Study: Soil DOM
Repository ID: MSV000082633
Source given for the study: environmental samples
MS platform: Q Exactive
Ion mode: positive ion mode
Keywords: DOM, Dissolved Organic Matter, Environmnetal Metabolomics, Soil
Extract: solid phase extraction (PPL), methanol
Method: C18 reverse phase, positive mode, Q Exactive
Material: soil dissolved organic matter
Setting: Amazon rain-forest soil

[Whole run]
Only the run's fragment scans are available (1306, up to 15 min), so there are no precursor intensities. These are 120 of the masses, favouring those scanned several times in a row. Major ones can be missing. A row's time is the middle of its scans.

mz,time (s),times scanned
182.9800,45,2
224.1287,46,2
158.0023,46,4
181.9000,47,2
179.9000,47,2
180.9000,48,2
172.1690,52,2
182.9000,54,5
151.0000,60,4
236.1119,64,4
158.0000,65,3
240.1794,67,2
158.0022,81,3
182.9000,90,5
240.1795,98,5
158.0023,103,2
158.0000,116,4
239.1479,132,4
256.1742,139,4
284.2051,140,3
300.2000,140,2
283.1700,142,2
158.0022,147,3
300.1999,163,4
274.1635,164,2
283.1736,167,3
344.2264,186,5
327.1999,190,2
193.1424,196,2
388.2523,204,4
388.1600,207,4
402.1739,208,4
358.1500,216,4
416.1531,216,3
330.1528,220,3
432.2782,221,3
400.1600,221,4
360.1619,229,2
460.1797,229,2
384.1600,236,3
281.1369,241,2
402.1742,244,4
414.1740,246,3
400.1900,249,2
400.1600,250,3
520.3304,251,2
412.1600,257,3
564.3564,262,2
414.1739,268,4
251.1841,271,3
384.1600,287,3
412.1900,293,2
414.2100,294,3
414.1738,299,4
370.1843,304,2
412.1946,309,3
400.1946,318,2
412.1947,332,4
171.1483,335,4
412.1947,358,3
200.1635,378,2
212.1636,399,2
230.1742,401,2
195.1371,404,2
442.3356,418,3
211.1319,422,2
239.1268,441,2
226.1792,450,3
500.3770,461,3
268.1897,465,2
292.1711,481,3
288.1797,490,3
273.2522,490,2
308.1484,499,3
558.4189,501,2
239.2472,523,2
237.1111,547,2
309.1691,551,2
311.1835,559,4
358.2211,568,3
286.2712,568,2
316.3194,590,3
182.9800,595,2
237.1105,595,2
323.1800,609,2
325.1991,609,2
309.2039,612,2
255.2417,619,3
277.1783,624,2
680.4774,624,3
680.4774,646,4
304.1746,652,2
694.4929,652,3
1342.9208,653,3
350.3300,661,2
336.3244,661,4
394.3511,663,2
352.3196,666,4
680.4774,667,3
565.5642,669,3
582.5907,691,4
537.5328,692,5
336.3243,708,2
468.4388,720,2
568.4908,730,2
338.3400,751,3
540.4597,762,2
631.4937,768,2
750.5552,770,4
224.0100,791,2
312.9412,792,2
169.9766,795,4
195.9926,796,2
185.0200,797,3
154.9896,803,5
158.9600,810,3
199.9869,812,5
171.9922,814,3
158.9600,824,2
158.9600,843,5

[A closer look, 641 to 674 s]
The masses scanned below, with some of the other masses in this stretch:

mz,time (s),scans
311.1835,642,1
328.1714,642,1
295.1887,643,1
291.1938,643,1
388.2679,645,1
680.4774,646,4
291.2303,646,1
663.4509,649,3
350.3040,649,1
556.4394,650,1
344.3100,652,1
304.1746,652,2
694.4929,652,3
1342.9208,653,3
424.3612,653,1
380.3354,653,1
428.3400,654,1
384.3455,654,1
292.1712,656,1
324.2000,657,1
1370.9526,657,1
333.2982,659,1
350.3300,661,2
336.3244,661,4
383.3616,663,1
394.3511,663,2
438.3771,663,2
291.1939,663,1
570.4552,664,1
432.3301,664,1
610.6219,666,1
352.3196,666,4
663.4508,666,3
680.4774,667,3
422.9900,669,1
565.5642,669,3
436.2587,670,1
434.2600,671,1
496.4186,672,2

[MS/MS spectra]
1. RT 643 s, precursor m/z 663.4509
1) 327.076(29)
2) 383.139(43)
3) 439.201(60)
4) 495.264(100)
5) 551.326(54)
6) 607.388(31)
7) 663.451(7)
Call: Neutral formula C42H63O4P ([M+H]+); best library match Tris(2,4-di-tert-butylphenyl)phosphate, SMILES CC(C)(C)c1ccc(OP(=O)(Oc2ccc(C(C)(C)C)cc2C(C)(C)C)Oc2ccc(C(C)(C)C)cc2C(C)(C)C)c(C(C)(C)C)c1. Compound class: Organic phosphoric acids and derivatives.
Peak formulas, by exact mass:
- 663.451 = precursor
- 607.388 = C38H56O4P+ loss of C4H8
- 551.326 = C34H48O4P+
- 495.264 = C30H40O4P+
- 439.201 = C26H32O4P+
- 383.139 = C22H24O4P+

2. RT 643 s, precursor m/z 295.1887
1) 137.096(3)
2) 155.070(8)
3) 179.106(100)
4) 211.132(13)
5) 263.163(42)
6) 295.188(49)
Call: Likely formula C17H26O4 ([M+H]+, ion C17H27O4+). Confidence 0.91.
Peak formulas, by exact mass:
- 295.188 = precursor
- 263.163 = C16H23O3+ loss of CH4O
- 211.132 = C12H19O3+ loss of C5H8O
- 179.106 = C11H15O2+
- 155.070 = C8H11O3+

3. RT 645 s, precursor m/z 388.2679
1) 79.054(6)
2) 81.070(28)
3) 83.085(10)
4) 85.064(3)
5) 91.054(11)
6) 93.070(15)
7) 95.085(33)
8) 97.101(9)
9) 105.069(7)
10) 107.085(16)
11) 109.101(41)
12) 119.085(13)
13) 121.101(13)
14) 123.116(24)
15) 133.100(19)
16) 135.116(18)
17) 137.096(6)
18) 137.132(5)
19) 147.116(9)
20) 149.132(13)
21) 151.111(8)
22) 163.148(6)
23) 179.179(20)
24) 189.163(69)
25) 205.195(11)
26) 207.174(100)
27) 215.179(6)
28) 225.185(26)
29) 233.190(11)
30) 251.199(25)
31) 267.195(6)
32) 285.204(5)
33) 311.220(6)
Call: Likely formula C20H34O6 ([M+NH4]+, ion C20H38NO6+). Confidence 0.99.
Peak formulas, by exact mass:
- 311.220 = C18H31O4+ loss of C2H7NO2
- 285.204 = C16H29O4+
- 267.195 = C16H27O3+
- 251.199 = C16H27O2+
- 225.185 = C14H25O2+
- 207.174 = C14H23O+
- 205.195 = C15H25+
- 189.163 = C14H21+
- 179.179 = C13H23+
- 163.148 = C12H19+
- 151.111 = C10H15O+
- 149.132 = C11H17+
- 147.116 = C11H15+
- 137.132 = C10H17+
- 137.096 = C9H13O+
- 135.116 = C10H15+
- 133.100 = C10H13+
- 123.116 = C9H15+
- 121.101 = C9H13+
- 119.085 = C9H11+
- 109.101 = C8H13+
- 107.085 = C8H11+
- 105.069 = C8H9+
- 97.101 = C7H13+
- 95.085 = C7H11+
- 93.070 = C7H9+
- 91.054 = C7H7+
- 83.085 = C6H11+
- 81.070 = C6H9+
- 79.054 = C6H7+

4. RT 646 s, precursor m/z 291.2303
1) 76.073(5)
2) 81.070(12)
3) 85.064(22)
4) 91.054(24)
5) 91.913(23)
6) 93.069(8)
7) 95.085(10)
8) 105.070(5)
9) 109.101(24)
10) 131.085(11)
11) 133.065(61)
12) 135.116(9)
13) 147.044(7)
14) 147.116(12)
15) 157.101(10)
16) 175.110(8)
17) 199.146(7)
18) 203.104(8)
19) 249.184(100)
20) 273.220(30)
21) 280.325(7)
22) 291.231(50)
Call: Composition C19H31O2+; not identified further. Confidence 1.00.
Peak formulas, by exact mass:
- 291.231 = precursor
- 273.220 = C19H29O+ loss of H2O
- 249.184 = C16H25O2+ loss of C3H6
- 175.110 = C12H15O+
- 157.101 = C12H13+
- 147.116 = C11H15+
- 135.116 = C10H15+
- 133.065 = C9H9O+
- 131.085 = C10H11+
- 109.101 = C8H13+
- 105.070 = C8H9+
- 95.085 = C7H11+
- 93.069 = C7H9+
- 91.054 = C7H7+
- 85.064 = C5H9O+
- 81.070 = C6H9+

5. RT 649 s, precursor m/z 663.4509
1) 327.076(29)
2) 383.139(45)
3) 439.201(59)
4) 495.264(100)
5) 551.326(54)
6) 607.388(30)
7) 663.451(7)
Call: [M+H]+, C42H63O4P, CC(C)(C)c1ccc(OP(=O)(Oc2ccc(C(C)(C)C)cc2C(C)(C)C)Oc2ccc(C(C)(C)C)cc2C(C)(C)C)c(C(C)(C)C)c1, Tris(2,4-di-tert-butylphenyl)phosphate [level 2].
Peak formulas, by exact mass:
- 663.451 = precursor
- 607.388 = C38H56O4P+ loss of C4H8
- 551.326 = C34H48O4P+
- 495.264 = C30H40O4P+
- 439.201 = C26H32O4P+
- 383.139 = C22H24O4P+

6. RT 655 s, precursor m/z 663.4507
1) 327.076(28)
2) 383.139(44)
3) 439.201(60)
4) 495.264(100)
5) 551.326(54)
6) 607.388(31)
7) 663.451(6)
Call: Putatively Tris(2,4-di-tert-butylphenyl)phosphate (C42H63O4P, [M+H]+): CC(C)(C)c1ccc(OP(=O)(Oc2ccc(C(C)(C)C)cc2C(C)(C)C)Oc2ccc(C(C)(C)C)cc2C(C)(C)C)c(C(C)(C)C)c1. Compound class: Organic phosphoric acids and derivatives.
Peak formulas, by exact mass:
- 663.451 = precursor
- 607.388 = C38H56O4P+ loss of C4H8
- 551.326 = C34H48O4P+
- 495.264 = C30H40O4P+
- 439.201 = C26H32O4P+
- 383.139 = C22H24O4P+

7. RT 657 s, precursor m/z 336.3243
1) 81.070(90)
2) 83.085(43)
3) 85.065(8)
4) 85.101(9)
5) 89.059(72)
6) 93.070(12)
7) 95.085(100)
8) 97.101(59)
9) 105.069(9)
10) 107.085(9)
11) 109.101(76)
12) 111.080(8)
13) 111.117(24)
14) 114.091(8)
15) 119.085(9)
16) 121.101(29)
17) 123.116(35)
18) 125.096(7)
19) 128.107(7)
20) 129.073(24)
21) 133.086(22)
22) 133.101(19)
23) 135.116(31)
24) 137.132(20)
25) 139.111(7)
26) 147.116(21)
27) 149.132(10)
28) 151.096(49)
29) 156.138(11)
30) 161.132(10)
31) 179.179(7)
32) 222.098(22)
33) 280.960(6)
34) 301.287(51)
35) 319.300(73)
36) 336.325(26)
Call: Likely formula C22H41NO ([M+H]+, ion C22H42NO+). Confidence 0.92.
Peak formulas, by exact mass:
- 336.325 = precursor
- 301.287 = C22H37+ loss of H2O + NH3
- 179.179 = C13H23+
- 161.132 = C12H17+
- 156.138 = C9H18NO+
- 149.132 = C11H17+
- 147.116 = C11H15+
- 139.111 = C9H15O+
- 137.132 = C10H17+
- 135.116 = C10H15+
- 133.101 = C10H13+
- 128.107 = C7H14NO+
- 125.096 = C8H13O+
- 123.116 = C9H15+
- 121.101 = C9H13+
- 119.085 = C9H11+
- 114.091 = C6H12NO+
- 111.117 = C8H15+
- 111.080 = C7H11O+
- 109.101 = C8H13+
- 107.085 = C8H11+
- 105.069 = C8H9+
- 97.101 = C7H13+
- 95.085 = C7H11+
- 93.070 = C7H9+
- 85.101 = C6H13+
- 85.065 = C5H9O+
- 83.085 = C6H11+
- 81.070 = C6H9+

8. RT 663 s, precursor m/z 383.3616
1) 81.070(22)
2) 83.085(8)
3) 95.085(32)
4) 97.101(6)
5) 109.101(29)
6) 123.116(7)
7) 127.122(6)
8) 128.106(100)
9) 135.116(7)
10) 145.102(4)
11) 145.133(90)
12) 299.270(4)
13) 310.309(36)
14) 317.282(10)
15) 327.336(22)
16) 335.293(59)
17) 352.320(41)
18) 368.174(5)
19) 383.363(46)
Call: Likely formula C23H46N2O2 ([M+H]+, ion C23H47N2O2+). Confidence 0.85.
Peak formulas, by exact mass:
- 383.363 = precursor
- 352.320 = C22H42NO2+ loss of CH5N
- 327.336 = C20H43N2O+ loss of C3H4O
- 310.309 = C20H40NO+ loss of C3H7NO
- 145.133 = C7H17N2O+
- 135.116 = C10H15+
- 128.106 = C7H14NO+
- 127.122 = C7H15N2+
- 123.116 = C9H15+
- 109.101 = C8H13+
- 97.101 = C7H13+
- 95.085 = C7H11+
- 83.085 = C6H11+
- 81.070 = C6H9+

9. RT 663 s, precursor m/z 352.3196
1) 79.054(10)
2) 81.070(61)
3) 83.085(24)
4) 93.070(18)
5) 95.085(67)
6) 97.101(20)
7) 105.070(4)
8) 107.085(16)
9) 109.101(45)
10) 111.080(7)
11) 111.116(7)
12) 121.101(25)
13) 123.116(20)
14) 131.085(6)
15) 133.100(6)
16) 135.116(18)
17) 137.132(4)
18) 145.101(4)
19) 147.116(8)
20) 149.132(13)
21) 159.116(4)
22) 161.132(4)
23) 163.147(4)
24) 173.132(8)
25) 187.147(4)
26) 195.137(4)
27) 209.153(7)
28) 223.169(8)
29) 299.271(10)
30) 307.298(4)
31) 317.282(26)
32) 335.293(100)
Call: Composition C22H42NO2+; not identified further. Confidence 1.00.
Peak formulas, by exact mass:
- 335.293 = C22H39O2+ loss of NH3
- 317.282 = C22H37O+ loss of H2O + NH3
- 299.271 = C22H35+ loss of 2 H2O + NH3
- 223.169 = C14H23O2+
- 209.153 = C13H21O2+
- 173.132 = C13H17+
- 149.132 = C11H17+
- 147.116 = C11H15+
- 135.116 = C10H15+
- 133.100 = C10H13+
- 131.085 = C10H11+
- 123.116 = C9H15+
- 121.101 = C9H13+
- 111.116 = C8H15+
- 111.080 = C7H11O+
- 109.101 = C8H13+
- 107.085 = C8H11+
- 97.101 = C7H13+
- 95.085 = C7H11+
- 93.070 = C7H9+
- 83.085 = C6H11+
- 81.070 = C6H9+
- 79.054 = C6H7+

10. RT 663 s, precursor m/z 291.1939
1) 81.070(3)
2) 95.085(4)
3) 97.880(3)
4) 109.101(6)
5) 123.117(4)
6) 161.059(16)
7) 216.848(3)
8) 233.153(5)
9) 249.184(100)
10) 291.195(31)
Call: Composition C18H27O3+; not identified further. Confidence 0.99.
Peak formulas, by exact mass:
- 291.195 = precursor
- 249.184 = C16H25O2+ loss of C2H2O
- 233.153 = C15H21O2+ loss of C3H6O
- 161.059 = C10H9O2+
- 109.101 = C8H13+

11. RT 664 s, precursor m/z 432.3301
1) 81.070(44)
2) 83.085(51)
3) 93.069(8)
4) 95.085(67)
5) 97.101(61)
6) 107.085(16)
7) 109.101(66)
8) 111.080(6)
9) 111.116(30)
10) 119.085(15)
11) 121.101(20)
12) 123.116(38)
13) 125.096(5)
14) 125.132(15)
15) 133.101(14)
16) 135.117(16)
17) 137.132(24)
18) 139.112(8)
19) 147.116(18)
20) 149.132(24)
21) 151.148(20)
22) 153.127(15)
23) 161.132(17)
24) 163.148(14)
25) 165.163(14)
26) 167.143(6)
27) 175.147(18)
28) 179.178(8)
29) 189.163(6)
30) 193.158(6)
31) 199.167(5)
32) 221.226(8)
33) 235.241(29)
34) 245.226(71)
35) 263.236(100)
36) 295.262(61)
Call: Composition C23H46NO6+; not identified further. Confidence 1.00. Class: Fatty Acyls.
Peak formulas, by exact mass:
- 295.262 = C19H35O2+
- 235.241 = C17H31+
- 221.226 = C16H29+
- 193.158 = C13H21O+
- 189.163 = C14H21+
- 179.178 = C13H23+
- 175.147 = C13H19+
- 167.143 = C11H19O+
- 165.163 = C12H21+
- 163.148 = C12H19+
- 161.132 = C12H17+
- 153.127 = C10H17O+
- 151.148 = C11H19+
- 149.132 = C11H17+
- 147.116 = C11H15+
- 139.112 = C9H15O+
- 137.132 = C10H17+
- 135.117 = C10H15+
- 133.101 = C10H13+
- 125.132 = C9H17+
- 125.096 = C8H13O+
- 123.116 = C9H15+
- 121.101 = C9H13+
- 119.085 = C9H11+
- 111.116 = C8H15+
- 111.080 = C7H11O+
- 109.101 = C8H13+
- 107.085 = C8H11+
- 97.101 = C7H13+
- 95.085 = C7H11+
- 93.069 = C7H9+
- 83.085 = C6H11+
- 81.070 = C6H9+

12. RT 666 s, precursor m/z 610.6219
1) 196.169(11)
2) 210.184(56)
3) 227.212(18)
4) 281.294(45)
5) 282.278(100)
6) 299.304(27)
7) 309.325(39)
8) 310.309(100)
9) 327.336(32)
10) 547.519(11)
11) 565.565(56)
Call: Tentative composition C38H80N3O2+. Confidence 0.58.
Chance of each structure for C38H76N2O2 [M+NH4]+:
- CCCCCCCCCCCCCCCCCC(=O)NCCNC(=O)CCCCCCCCCCCCCCCCC, p=47%
- something else, p=53%
Peak formulas, by exact mass:
- 565.565 = C36H73N2O2+ loss of C2H7N
- 327.336 = C20H43N2O+
- 310.309 = C20H40NO+
- 309.325 = C20H41N2+
- 299.304 = C18H39N2O+
- 282.278 = C18H36NO+
- 281.294 = C18H37N2+
- 227.212 = C13H27N2O+
- 210.184 = C13H24NO+
- 196.169 = C12H22NO+

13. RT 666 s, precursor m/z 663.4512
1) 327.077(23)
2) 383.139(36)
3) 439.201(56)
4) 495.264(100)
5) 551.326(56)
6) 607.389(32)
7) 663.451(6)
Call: Putatively Tris(2,4-di-tert-butylphenyl)phosphate (C42H63O4P, [M+H]+): CC(C)(C)c1ccc(OP(=O)(Oc2ccc(C(C)(C)C)cc2C(C)(C)C)Oc2ccc(C(C)(C)C)cc2C(C)(C)C)c(C(C)(C)C)c1. Class: Organic acids and derivatives > Organic phosphoric acids and derivatives.
Peak formulas, by exact mass:
- 663.451 = precursor
- 607.389 = C38H56O4P+ loss of C4H8
- 551.326 = C34H48O4P+
- 495.264 = C30H40O4P+
- 439.201 = C26H32O4P+
- 383.139 = C22H24O4P+

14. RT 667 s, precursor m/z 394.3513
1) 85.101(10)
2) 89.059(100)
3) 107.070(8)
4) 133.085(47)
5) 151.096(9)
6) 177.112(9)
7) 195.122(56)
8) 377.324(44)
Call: Likely formula C21H44O5 ([M+NH4]+, ion C21H48NO5+). Confidence 0.95. Class: Organooxygen compounds.
Chance of each structure for C21H44O5 [M+NH4]+:
- 2-[2-[2-(2-tridecoxyethoxy)ethoxy]ethoxy]ethanol, CCCCCCCCCCCCCOCCOCCOCCOCCO, p=13%
- 2-[2-[2-(2-tridecan-7-yloxyethoxy)ethoxy]ethoxy]ethanol, CCCCCCC(CCCCCC)OCCOCCOCCOCCO, p=6%
- CCCCCCCCCCCC(C)OCCOCCOCCOCCO (in silico), p=4%
- something else, p=77%
Peak formulas, by exact mass:
- 377.324 = C21H45O5+ loss of NH3
- 195.122 = C8H19O5+
- 151.096 = C6H15O4+
- 107.070 = C4H11O3+
- 85.101 = C6H13+

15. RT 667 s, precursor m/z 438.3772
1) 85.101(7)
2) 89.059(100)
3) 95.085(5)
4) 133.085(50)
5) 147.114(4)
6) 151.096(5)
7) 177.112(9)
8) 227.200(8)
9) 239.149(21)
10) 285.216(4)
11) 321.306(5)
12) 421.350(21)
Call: Likely formula C23H48O6 ([M+NH4]+, ion C23H52NO6+). Confidence 0.96.
Peak formulas, by exact mass:
- 421.350 = C23H49O6+ loss of NH3
- 227.200 = C14H27O2+
- 151.096 = C6H15O4+
- 95.085 = C7H11+
- 85.101 = C6H13+

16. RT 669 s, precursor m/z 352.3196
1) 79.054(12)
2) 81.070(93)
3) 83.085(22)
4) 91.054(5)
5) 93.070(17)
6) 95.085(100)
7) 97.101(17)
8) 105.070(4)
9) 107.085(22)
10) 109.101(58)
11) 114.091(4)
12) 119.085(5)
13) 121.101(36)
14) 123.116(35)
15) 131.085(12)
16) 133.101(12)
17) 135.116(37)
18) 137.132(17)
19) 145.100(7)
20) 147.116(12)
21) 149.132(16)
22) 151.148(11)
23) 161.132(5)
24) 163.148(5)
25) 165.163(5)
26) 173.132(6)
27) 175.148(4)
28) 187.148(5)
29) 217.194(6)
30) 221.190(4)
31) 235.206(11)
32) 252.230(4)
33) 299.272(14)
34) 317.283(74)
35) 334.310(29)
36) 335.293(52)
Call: Composition C22H42NO2+; not identified further. Confidence 1.00.
Peak formulas, by exact mass:
- 335.293 = C22H39O2+ loss of NH3
- 334.310 = C22H40NO+ loss of H2O
- 317.283 = C22H37O+ loss of H2O + NH3
- 299.272 = C22H35+ loss of 2 H2O + NH3
- 252.230 = C16H30NO+
- 187.148 = C14H19+
- 175.148 = C13H19+
- 173.132 = C13H17+
- 165.163 = C12H21+
- 163.148 = C12H19+
- 161.132 = C12H17+
- 151.148 = C11H19+
- 149.132 = C11H17+
- 147.116 = C11H15+
- 145.100 = C11H13+
- 137.132 = C10H17+
- 135.116 = C10H15+
- 133.101 = C10H13+
- 131.085 = C10H11+
- 123.116 = C9H15+
- 121.101 = C9H13+
- 119.085 = C9H11+
- 109.101 = C8H13+
- 107.085 = C8H11+
- 105.070 = C8H9+
- 97.101 = C7H13+
- 95.085 = C7H11+
- 93.070 = C7H9+
- 91.054 = C7H7+
- 83.085 = C6H11+
- 81.070 = C6H9+
- 79.054 = C6H7+

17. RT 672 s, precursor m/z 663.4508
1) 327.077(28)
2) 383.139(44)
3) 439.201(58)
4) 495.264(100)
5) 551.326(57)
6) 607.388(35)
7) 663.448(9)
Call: C42H63O4P, seen as [M+H]+. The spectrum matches Tris(2,4-di-tert-butylphenyl)phosphate, c1(C(C)(C)C)cc(C(C)(C)C)ccc1OP(=O)(Oc1ccc(C(C)(C)C)cc1C(C)(C)C)Oc1ccc(C(C)(C)C)cc1C(C)(C)C (MSI level 2). Belongs to Organic acids and derivatives > Organic phosphoric acids and derivatives.
Peak formulas, by exact mass:
- 663.448 = precursor
- 607.388 = C38H56O4P+ loss of C4H8
- 551.326 = C34H48O4P+
- 495.264 = C30H40O4P+
- 439.201 = C26H32O4P+
- 383.139 = C22H24O4P+

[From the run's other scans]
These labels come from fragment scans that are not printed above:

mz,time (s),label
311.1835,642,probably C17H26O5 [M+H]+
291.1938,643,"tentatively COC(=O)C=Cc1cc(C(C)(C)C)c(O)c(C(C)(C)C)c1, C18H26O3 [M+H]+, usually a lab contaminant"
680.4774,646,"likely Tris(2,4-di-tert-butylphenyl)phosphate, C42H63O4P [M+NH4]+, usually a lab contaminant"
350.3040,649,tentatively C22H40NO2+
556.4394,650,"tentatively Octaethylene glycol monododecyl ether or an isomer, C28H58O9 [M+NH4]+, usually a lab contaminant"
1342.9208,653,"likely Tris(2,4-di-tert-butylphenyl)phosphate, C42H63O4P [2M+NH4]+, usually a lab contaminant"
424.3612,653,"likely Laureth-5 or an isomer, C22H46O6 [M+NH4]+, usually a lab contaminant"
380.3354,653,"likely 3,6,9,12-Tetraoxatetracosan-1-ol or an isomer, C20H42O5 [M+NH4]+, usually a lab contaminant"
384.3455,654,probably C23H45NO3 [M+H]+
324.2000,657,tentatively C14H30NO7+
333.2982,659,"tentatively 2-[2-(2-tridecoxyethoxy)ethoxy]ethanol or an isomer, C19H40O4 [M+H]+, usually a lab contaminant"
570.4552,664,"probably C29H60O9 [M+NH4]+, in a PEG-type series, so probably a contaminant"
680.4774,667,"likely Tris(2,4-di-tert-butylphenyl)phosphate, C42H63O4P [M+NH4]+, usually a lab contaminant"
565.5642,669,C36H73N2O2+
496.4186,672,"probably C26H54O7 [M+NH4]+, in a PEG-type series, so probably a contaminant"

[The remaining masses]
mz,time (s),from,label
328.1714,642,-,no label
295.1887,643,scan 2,probably C17H26O4 [M+H]+
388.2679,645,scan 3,probably C20H34O6 [M+NH4]+
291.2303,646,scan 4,C19H31O2+
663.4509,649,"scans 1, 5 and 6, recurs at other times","putatively Tris(2,4-di-tert-butylphenyl)phosphate, C42H63O4P [M+H]+, usually a lab contaminant (perhaps background, or a peak's tail)"
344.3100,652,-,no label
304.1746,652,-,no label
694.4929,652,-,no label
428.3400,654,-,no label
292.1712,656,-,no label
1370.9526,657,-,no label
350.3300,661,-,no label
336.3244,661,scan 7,probably C22H41NO [M+H]+
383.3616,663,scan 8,probably C23H46N2O2 [M+H]+
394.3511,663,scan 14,"probably C21H44O5 [M+NH4]+, in a PEG-type series, so probably a contaminant"
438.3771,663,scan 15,"probably C23H48O6 [M+NH4]+, in a PEG-type series, so probably a contaminant"
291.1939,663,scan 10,C18H27O3+
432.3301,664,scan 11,C23H46NO6+
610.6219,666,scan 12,tentatively C38H80N3O2+
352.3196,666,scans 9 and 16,C22H42NO2+
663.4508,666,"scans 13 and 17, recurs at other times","putatively Tris(2,4-di-tert-butylphenyl)phosphate, C42H63O4P [M+H]+, usually a lab contaminant (perhaps background, or a peak's tail)"
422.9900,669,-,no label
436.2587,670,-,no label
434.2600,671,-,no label